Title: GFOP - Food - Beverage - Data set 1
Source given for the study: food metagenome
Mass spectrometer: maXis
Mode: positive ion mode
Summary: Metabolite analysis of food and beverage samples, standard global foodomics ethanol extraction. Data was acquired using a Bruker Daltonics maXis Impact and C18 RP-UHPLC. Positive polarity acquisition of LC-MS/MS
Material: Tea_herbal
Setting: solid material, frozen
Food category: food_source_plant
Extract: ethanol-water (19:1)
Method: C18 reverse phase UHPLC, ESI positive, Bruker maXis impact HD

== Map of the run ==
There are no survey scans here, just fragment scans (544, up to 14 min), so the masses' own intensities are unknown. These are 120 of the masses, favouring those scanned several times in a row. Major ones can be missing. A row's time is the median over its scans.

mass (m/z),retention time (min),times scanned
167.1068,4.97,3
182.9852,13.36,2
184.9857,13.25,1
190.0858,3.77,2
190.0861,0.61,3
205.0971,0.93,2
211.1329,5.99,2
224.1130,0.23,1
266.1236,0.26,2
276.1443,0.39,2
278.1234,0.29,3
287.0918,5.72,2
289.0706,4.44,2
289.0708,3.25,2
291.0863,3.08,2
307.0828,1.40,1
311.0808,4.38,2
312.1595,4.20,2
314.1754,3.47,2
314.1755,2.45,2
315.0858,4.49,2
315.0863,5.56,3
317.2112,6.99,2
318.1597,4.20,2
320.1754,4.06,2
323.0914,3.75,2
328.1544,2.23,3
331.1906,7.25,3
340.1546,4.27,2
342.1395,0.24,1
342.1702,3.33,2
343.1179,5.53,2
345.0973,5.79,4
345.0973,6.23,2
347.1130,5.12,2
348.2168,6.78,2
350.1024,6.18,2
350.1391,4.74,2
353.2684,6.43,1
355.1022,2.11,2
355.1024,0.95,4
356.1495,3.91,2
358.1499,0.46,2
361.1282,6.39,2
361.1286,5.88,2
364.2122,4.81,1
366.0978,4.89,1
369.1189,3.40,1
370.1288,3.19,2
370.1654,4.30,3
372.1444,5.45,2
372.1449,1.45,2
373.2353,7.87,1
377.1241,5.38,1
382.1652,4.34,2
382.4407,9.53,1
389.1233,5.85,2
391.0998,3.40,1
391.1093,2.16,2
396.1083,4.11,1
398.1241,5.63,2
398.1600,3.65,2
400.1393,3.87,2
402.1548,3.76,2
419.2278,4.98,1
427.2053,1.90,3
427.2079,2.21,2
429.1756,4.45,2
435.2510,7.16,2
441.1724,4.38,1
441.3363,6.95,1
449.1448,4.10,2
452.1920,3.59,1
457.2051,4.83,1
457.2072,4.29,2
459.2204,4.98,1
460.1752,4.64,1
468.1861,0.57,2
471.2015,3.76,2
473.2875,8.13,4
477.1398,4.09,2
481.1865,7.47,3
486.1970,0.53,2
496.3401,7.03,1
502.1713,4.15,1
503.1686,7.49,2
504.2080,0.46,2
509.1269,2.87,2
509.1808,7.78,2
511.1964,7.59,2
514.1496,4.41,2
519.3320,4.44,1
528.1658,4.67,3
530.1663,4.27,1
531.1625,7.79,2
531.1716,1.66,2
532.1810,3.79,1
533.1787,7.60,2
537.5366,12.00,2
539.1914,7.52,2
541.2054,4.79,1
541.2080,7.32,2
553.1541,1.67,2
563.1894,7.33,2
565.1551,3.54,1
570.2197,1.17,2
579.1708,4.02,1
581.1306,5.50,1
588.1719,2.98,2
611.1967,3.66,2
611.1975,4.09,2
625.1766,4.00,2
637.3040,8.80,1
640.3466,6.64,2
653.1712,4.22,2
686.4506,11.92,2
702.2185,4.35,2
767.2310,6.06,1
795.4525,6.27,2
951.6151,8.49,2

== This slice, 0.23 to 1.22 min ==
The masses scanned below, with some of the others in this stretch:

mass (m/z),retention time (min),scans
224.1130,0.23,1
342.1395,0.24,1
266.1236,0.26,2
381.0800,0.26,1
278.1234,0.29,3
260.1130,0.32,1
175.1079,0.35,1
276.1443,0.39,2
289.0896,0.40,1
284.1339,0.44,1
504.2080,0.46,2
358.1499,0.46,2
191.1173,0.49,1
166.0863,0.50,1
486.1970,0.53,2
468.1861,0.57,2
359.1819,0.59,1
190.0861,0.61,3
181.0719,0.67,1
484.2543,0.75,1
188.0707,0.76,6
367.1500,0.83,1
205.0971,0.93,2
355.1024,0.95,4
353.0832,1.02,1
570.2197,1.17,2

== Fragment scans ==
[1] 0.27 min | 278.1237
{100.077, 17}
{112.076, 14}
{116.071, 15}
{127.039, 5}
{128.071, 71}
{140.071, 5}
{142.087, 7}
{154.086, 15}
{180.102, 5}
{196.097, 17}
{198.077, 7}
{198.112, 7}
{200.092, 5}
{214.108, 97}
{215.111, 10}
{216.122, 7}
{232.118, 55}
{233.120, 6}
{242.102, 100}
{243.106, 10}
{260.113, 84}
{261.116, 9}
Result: Ion C11H20NO7+, likely [M+H]+ of C11H19NO7; structure open. Class: Carboxylic acids and derivatives.
Candidates for C11H19NO7 [M+H]+, with the chance of each:
- 0.25 O=C(CN1CCCC1C(=O)O)C(O)C(O)C(O)CO
- 0.12 O=C(O)C1CCCN1CC1(O)OCC(O)C(O)C1O
- 0.07 N-(1-Deoxy-1-fructosyl)proline, O=C(O)C1CCCN1CC1(O)OC(CO)C(O)C1O
- 0.05 O=C(O)C1CCCN1C1C(O)OC(CO)C(O)C1O
- 0.51 none of these
Peaks:
- 260.113 C11H18NO6+
- 242.102 C11H16NO5+
- 232.118 C10H18NO5+
- 214.108 C10H16NO4+
- 200.092 C9H14NO4+
- 198.112 C10H16NO3+
- 198.077 C9H12NO4+
- 196.097 C10H14NO3+
- 180.102 C10H14NO2+
- 154.086 C8H12NO2+
- 142.087 C7H12NO2+
- 140.071 C7H10NO2+
- 128.071 C6H10NO2+
- 127.039 C6H7O3+
- 116.071 C5H10NO2+
- 112.076 C6H10NO+
- 100.077 C5H10NO+

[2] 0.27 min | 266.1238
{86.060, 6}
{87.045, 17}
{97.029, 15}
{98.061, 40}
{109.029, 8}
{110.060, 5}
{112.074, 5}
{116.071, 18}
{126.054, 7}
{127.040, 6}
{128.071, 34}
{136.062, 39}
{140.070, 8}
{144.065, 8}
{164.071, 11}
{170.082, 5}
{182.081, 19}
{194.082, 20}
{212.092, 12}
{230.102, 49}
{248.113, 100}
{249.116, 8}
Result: Ion C10H20NO7+, likely [M+H]+ of C10H19NO7; structure open.
Candidates for C10H19NO7 [M+H]+, with the chance of each:
- 0.19 1-[(3-carboxypropyl)amino]-1-deoxy-fructofuranose, O=C(O)CCCNCC1(O)OC(CO)C(O)C1O
- 0.07 O=C(O)CCCNCC1(O)OCC(O)C(O)C1O
- 0.04 O=CC(NCCCC(=O)O)C(O)C(O)C(O)CO (in silico)
- 0.04 O=C(O)CCCNC1C(O)OC(CO)C(O)C1O
- 0.66 none of these
Peaks:
- 248.113 C10H18NO6+
- 230.102 C10H16NO5+
- 212.092 C10H14NO4+
- 194.082 C10H12NO3+
- 182.081 C9H12NO3+
- 170.082 C8H12NO3+
- 164.071 C9H10NO2+
- 144.065 C6H10NO3+
- 140.070 C7H10NO2+
- 128.071 C6H10NO2+
- 127.040 C6H7O3+
- 116.071 C5H10NO2+
- 110.060 C6H8NO+
- 109.029 C6H5O2+
- 98.061 C5H8NO+
- 97.029 C5H5O2+
- 87.045 C4H7O2+
- 86.060 C4H8NO+

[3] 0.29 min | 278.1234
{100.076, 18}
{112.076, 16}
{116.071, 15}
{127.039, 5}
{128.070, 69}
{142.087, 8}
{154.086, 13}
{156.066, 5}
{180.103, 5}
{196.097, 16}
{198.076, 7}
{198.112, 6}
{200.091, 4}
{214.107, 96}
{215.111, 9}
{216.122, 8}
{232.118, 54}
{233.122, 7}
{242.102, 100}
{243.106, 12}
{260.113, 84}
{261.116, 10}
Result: Ion C11H20NO7+, likely [M+H]+ of C11H19NO7; structure open. Class: Carboxylic acids and derivatives.
Candidates for C11H19NO7 [M+H]+, with the chance of each:
- 0.25 O=C(CN1CCCC1C(=O)O)C(O)C(O)C(O)CO
- 0.12 O=C(O)C1CCCN1CC1(O)OCC(O)C(O)C1O
- 0.07 N-(1-Deoxy-1-fructosyl)proline, O=C(O)C1CCCN1CC1(O)OC(CO)C(O)C1O
- 0.05 O=C(O)C1CCCN1C1C(O)OC(CO)C(O)C1O
- 0.51 none of these
Peaks:
- 260.113 C11H18NO6+
- 242.102 C11H16NO5+
- 232.118 C10H18NO5+
- 214.107 C10H16NO4+
- 200.091 C9H14NO4+
- 198.112 C10H16NO3+
- 198.076 C9H12NO4+
- 196.097 C10H14NO3+
- 180.103 C10H14NO2+
- 156.066 C7H10NO3+
- 154.086 C8H12NO2+
- 142.087 C7H12NO2+
- 128.070 C6H10NO2+
- 127.039 C6H7O3+
- 116.071 C5H10NO2+
- 112.076 C6H10NO+
- 100.076 C5H10NO+

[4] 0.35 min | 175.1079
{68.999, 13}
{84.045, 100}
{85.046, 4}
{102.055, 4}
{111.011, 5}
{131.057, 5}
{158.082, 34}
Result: [M+H]+ of C7H14N2O3, probably Theanine, CCNC(=O)CCC(N)C(=O)O. Class: Carboxylic acids and derivatives.
Candidates for C7H14N2O3 [M+H]+, with the chance of each:
- 0.85 Theanine, CCNC(=O)CCC(N)C(=O)O
- 0.15 none of these
Peaks:
- 158.082 C7H12NO3+
- 102.055 C4H8NO2+
- 84.045 C4H6NO+

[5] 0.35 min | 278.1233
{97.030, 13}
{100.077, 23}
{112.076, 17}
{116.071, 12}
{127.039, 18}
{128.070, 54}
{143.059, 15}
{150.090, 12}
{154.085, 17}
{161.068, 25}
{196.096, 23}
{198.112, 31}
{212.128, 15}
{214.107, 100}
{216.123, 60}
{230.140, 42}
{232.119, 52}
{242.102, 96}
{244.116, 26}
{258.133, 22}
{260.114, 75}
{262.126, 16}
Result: Ion C11H20NO7+, likely [M+H]+ of C11H19NO7; structure open. Class: Carboxylic acids and derivatives.
Candidates for C11H19NO7 [M+H]+, with the chance of each:
- 0.25 O=C(CN1CCCC1C(=O)O)C(O)C(O)C(O)CO
- 0.12 O=C(O)C1CCCN1CC1(O)OCC(O)C(O)C1O
- 0.07 N-(1-Deoxy-1-fructosyl)proline, O=C(O)C1CCCN1CC1(O)OC(CO)C(O)C1O
- 0.05 O=C(O)C1CCCN1C1C(O)OC(CO)C(O)C1O
- 0.51 none of these
Peaks:
- 260.114 C11H18NO6+
- 242.102 C11H16NO5+
- 232.119 C10H18NO5+
- 216.123 C10H18NO4+
- 198.112 C10H16NO3+
- 196.096 C10H14NO3+
- 128.070 C6H10NO2+
- 127.039 C6H7O3+
- 116.071 C5H10NO2+
- 112.076 C6H10NO+

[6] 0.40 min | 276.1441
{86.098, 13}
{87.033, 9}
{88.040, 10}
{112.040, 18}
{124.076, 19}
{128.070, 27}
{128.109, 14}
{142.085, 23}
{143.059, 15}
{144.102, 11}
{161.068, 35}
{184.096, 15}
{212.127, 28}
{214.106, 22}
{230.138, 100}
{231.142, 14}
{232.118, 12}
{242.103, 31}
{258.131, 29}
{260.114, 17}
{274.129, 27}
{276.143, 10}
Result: Ion formula C12H22NO6+; adduct and structure open. Class: Carboxylic acids and derivatives.
Candidates for C12H23NO7 [M+H-H2O]+, with the chance of each:
- 0.17 CC(C)CC(NCC(=O)C(O)C(O)C(O)CO)C(=O)O
- 0.16 CC(C)CC(NC(C=O)C(O)C(O)C(O)CO)C(=O)O
- 0.67 none of these
Peaks:
- 276.143 precursor
- 260.114 C11H18NO6+
- 242.103 C11H16NO5+
- 232.118 C10H18NO5+
- 230.138 C11H20NO4+
- 184.096 C9H14NO3+
- 144.102 C7H14NO2+
- 128.070 C6H10NO2+
- 124.076 C7H10NO+
- 112.040 C5H6NO2+
- 88.040 C3H6NO2+

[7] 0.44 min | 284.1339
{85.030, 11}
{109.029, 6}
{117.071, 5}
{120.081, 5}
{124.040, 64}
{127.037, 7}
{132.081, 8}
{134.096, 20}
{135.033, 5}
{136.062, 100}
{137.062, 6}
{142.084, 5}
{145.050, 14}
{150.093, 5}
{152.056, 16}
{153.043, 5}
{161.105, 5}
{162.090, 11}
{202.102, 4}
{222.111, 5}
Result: Small ions: 136.062 C5H6N5+, 124.040 C6H6NO2+, 109.029 C6H5O2+.

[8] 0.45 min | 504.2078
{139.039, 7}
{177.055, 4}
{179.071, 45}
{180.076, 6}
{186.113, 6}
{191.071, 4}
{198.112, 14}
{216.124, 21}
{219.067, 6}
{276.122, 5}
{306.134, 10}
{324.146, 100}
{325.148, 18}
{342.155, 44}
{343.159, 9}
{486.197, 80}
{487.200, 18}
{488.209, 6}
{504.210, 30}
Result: Ion C22H34NO12+, likely [M+H]+ of C22H33NO12; structure open.
Peaks:
- 504.210 precursor
- 486.197 C22H32NO11+
- 342.155 C16H24NO7+
- 324.146 C16H22NO6+
- 306.134 C16H20NO5+
- 216.124 C10H18NO4+
- 198.112 C10H16NO3+
- 191.071 C11H11O3+
- 186.113 C9H16NO3+
- 179.071 C10H11O3+
- 177.055 C10H9O3+
- 139.039 C7H7O3+

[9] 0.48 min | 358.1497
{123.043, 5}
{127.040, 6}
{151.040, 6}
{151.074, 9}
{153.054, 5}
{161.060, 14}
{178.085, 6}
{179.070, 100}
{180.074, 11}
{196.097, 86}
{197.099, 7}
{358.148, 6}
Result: Ion C16H24NO8+, likely [M+H]+ of C16H23NO8; structure open. A better scan would help confirm this.
Peaks:
- 358.148 precursor
- 196.097 C10H14NO3+
- 179.070 C10H11O3+
- 161.060 C10H9O2+
- 151.040 C8H7O3+
- 127.040 C6H7O3+
- 123.043 C7H7O2+

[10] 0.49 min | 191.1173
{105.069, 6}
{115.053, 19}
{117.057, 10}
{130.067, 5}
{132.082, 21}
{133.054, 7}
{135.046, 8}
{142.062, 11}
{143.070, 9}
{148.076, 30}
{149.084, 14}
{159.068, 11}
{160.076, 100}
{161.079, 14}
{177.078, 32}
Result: Ion C11H15N2O+, likely [M+H]+ of C11H14N2O; structure open. Class: Indoles and derivatives. A better scan would help confirm this.
Candidates for C11H14N2O [M+H]+, with the chance of each:
- 0.37 N-Methylserotonin, CNCCc1c[nH]c2ccc(O)cc12
- 0.08 Norpsilocin, CNCCc1c[nH]c2cccc(O)c12
- 0.55 none of these
Peaks:
- 160.076 C10H10NO+
- 159.068 C10H9NO+•
- 149.084 C9H11NO+•
- 148.076 C9H10NO+
- 105.069 C8H9+

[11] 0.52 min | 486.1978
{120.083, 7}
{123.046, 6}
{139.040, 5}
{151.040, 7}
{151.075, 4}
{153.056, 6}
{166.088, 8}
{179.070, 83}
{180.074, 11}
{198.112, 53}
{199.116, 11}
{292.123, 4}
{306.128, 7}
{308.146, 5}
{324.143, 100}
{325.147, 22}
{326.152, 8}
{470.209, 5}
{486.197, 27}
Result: Comes out with scan 8, and the two masses fit one molecule, C22H33NO12, as [M+H]+ there and [M+H-H2O]+ here. That would make the ion C22H32NO11+.

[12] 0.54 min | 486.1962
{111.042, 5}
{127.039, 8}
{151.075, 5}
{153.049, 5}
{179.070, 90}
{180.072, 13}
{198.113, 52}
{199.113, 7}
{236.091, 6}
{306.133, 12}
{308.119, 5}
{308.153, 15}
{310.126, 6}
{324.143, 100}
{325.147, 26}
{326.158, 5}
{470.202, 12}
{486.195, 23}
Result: Appears at about the same time as scan 8, and the two masses fit one molecule, C22H33NO12, as [M+H]+ there and [M+H-H2O]+ here. So this ion is probably C22H32NO11+.
Peaks:
- 486.195 precursor
- 306.133 C16H20NO5+
- 236.091 C12H14NO4+
- 198.113 C10H16NO3+
- 179.070 C10H11O3+
- 127.039 C6H7O3+

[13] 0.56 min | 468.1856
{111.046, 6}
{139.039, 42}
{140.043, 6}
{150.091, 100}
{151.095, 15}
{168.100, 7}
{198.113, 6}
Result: Small ions: 150.091 C9H12NO+, 139.039 C7H7O3+.

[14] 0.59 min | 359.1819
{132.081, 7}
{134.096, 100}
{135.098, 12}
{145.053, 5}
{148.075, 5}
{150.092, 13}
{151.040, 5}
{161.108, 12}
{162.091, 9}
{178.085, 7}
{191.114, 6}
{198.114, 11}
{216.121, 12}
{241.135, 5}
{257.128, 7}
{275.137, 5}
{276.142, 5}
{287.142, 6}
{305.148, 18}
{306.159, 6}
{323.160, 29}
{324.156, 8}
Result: Ion formula C16H27N2O7+; adduct and structure open. Another ion of the same compound would help confirm this.
Peaks:
- 323.160 C16H23N2O5+
- 257.128 C15H17N2O2+
- 241.135 C15H17N2O+
- 162.091 C10H12NO+
- 161.108 C10H13N2+
- 151.040 C8H7O3+
- 150.092 C9H12NO+
- 134.096 C9H12N+
- 132.081 C9H10N+

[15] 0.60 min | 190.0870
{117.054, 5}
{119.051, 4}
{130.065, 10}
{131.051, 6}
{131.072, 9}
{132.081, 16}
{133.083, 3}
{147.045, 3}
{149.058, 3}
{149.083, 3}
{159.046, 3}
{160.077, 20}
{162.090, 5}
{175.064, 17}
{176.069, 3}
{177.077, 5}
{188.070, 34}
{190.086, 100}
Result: Ion formula C11H12NO2+; adduct and structure open. May be an in-source fragment.

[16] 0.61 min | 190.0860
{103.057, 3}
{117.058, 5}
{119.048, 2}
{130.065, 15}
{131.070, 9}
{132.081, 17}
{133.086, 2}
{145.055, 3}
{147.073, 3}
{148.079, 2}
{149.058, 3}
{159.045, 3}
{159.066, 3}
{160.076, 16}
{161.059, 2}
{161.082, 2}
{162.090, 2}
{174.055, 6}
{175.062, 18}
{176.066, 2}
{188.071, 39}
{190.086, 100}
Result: Ion C11H12NO2+, likely [M+H]+ of C11H11NO2; structure open.

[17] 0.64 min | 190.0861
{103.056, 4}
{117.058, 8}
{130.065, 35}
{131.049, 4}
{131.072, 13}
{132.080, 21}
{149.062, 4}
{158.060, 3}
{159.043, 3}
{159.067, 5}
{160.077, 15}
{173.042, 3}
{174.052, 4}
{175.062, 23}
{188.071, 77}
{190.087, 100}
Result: Ion C11H12NO2+, likely [M+H]+ of C11H11NO2; structure open.
Peaks:
- 190.087 precursor
- 175.062 C10H9NO2+•
- 160.077 C10H10NO+
- 158.060 C10H8NO+
- 132.080 C9H10N+
- 131.072 C9H9N+•
- 131.049 C9H7O+
- 130.065 C9H8N+

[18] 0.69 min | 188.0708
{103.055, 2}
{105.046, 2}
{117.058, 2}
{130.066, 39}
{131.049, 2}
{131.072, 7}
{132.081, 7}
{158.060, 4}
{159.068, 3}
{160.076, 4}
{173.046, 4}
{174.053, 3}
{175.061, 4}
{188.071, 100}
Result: Ion formula C11H10NO2+; adduct and structure open.
Peaks:
- 188.071 precursor
- 160.076 C10H10NO+
- 158.060 C10H8NO+
- 132.081 C9H10N+
- 131.049 C9H7O+
- 130.066 C9H8N+
- 103.055 C8H7+

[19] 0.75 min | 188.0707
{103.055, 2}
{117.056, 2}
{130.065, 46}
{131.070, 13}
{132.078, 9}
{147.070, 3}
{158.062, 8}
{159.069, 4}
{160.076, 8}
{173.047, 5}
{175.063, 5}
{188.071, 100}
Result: Ion formula C11H10NO2+; adduct and structure open.
Peaks:
- 188.071 precursor
- 175.063 C10H9NO2+•
- 173.047 C10H7NO2+•
- 160.076 C10H10NO+
- 130.065 C9H8N+
- 103.055 C8H7+

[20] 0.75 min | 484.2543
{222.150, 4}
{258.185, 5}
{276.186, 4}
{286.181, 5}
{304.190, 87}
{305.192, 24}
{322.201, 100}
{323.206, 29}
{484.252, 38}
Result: Ion C24H38NO9+, likely [M+H]+ of C24H37NO9; structure open.
Peaks:
- 484.252 precursor
- 322.201 C18H28NO4+
- 304.190 C18H26NO3+
- 286.181 C18H24NO2+
- 258.185 C17H24NO+
- 222.150 C13H20NO2+

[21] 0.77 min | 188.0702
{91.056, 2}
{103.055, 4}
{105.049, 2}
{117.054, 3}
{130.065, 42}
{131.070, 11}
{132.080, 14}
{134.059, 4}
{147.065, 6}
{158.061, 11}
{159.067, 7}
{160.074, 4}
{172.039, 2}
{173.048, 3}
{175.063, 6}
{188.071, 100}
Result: Ion formula C11H10NO2+; adduct and structure open.
Peaks:
- 188.071 precursor
- 175.063 C10H9NO2+•
- 172.039 C10H6NO2+
- 159.067 C10H9NO+•
- 158.061 C10H8NO+
- 130.065 C9H8N+
- 103.055 C8H7+

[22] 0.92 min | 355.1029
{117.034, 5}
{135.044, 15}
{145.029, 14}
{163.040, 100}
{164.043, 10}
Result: [M+H]+, C16H18O9, O=C(C=Cc1ccc(O)c(O)c1)OC1CC(O)(C(=O)O)CC(O)C1O, Chlorogenic Acid [level 2] Alternative with the same formula: Cryptochlorogenic acid (O=C(C=Cc1ccc(O)c(O)c1)OC1C(O)CC(O)(C(=O)O)CC1O). (Organic oxygen compounds > Organooxygen compounds).
Peaks:
- 163.040 C9H7O3+
- 145.029 C9H5O2+
- 135.044 C8H7O2+
- 117.034 C8H5O+

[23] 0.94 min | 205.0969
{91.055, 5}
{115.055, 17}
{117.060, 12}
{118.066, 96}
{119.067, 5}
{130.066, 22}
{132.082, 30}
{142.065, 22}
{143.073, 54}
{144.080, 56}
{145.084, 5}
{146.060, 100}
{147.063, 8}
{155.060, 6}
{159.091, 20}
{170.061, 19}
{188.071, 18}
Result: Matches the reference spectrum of Tryptophan. Formula C11H12N2O2, ion [M+H]+, structure NC(Cc1c[nH]c2ccccc12)C(=O)O. (Organoheterocyclic compounds > Indoles and derivatives).
Peaks:
- 188.071 C11H10NO2+
- 170.061 C11H8NO+
- 159.091 C10H11N2+ tryptophan immonium
- 146.060 C9H8NO+
- 144.080 C10H10N+
- 143.073 C10H9N+•
- 142.065 C10H8N+
- 132.082 C9H10N+
- 130.066 C9H8N+ indolylmethyl (quinolinium)
- 118.066 C8H8N+
- 115.055 C9H7+
- 91.055 C7H7+

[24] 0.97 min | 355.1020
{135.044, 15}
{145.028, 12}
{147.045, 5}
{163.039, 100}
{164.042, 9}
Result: Neutral formula C16H18O9 ([M+H]+); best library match Chlorogenic Acid, SMILES O=C(C=Cc1ccc(O)c(O)c1)OC1CC(O)(C(=O)O)CC(O)C1O. Ambiguous: Cryptochlorogenic acid (O=C(C=Cc1ccc(O)c(O)c1)OC1C(O)CC(O)(C(=O)O)CC1O) fits too. (Organooxygen compounds).
Peaks:
- 163.039 C9H7O3+
- 145.028 C9H5O2+
- 135.044 C8H7O2+

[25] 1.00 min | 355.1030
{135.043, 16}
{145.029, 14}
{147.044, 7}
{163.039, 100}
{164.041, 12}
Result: Level 2: Chlorogenic Acid | C16H18O9 | [M+H]+ | c1(O)cc(C=CC(=O)OC2CC(O)(C(=O)O)CC(O)C2O)ccc1O Could also be Cryptochlorogenic acid (O=C(C=Cc1ccc(O)c(O)c1)OC1C(O)CC(O)(C(=O)O)CC1O). (Organic oxygen compounds / Organooxygen compounds).
Peaks:
- 163.039 C9H7O3+
- 145.029 C9H5O2+

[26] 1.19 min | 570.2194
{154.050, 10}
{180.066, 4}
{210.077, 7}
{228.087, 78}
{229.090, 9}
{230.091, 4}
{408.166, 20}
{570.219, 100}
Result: Losses from the precursor: C6H10O5 to 408.166. Small ions: 154.050 C7H8NO3+.

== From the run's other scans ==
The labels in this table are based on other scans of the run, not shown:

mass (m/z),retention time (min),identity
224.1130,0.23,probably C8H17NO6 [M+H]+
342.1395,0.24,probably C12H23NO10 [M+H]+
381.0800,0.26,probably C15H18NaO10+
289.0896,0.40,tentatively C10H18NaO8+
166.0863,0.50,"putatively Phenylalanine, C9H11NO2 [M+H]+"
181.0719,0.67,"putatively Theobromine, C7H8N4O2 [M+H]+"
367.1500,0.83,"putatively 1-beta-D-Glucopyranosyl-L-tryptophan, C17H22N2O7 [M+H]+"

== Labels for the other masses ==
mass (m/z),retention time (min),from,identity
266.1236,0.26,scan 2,probably C10H19NO7 [M+H]+
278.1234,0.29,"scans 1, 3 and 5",probably C11H19NO7 [M+H]+
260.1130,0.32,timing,probably [M+H-H2O]+ of the molecule that gives 278.1234 (C11H19NO7)
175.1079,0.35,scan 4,"likely Theanine, C7H14N2O3 [M+H]+"
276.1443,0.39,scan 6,C12H22NO6+
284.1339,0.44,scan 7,not assigned
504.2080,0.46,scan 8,probably C22H33NO12 [M+H]+
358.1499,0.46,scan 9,probably C16H23NO8 [M+H]+
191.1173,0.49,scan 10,probably C11H14N2O [M+H]+
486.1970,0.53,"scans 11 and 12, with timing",probably [M+H-H2O]+ of the molecule that gives 504.2080 (C22H33NO12)
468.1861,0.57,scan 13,not assigned
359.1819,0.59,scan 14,probably C16H27N2O7+
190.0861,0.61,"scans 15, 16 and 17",probably C11H11NO2 [M+H]+
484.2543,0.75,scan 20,probably C24H37NO9 [M+H]+
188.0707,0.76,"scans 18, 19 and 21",C11H10NO2+
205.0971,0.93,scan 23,"putatively Tryptophan, C11H12N2O2 [M+H]+"
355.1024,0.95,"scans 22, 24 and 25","putatively Chlorogenic Acid or an isomer, C16H18O9 [M+H]+"
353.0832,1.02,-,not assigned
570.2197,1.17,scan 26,not assigned

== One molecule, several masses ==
- At 0.29 min, 2 masses probably come from one molecule, C11H19NO7: 278.1234 [M+H]+ and 260.1130 [M+H-H2O]+.
- At 0.46 min, 2 masses probably come from one molecule, C22H33NO12: 504.2080 [M+H]+ and 486.1970 [M+H-H2O]+.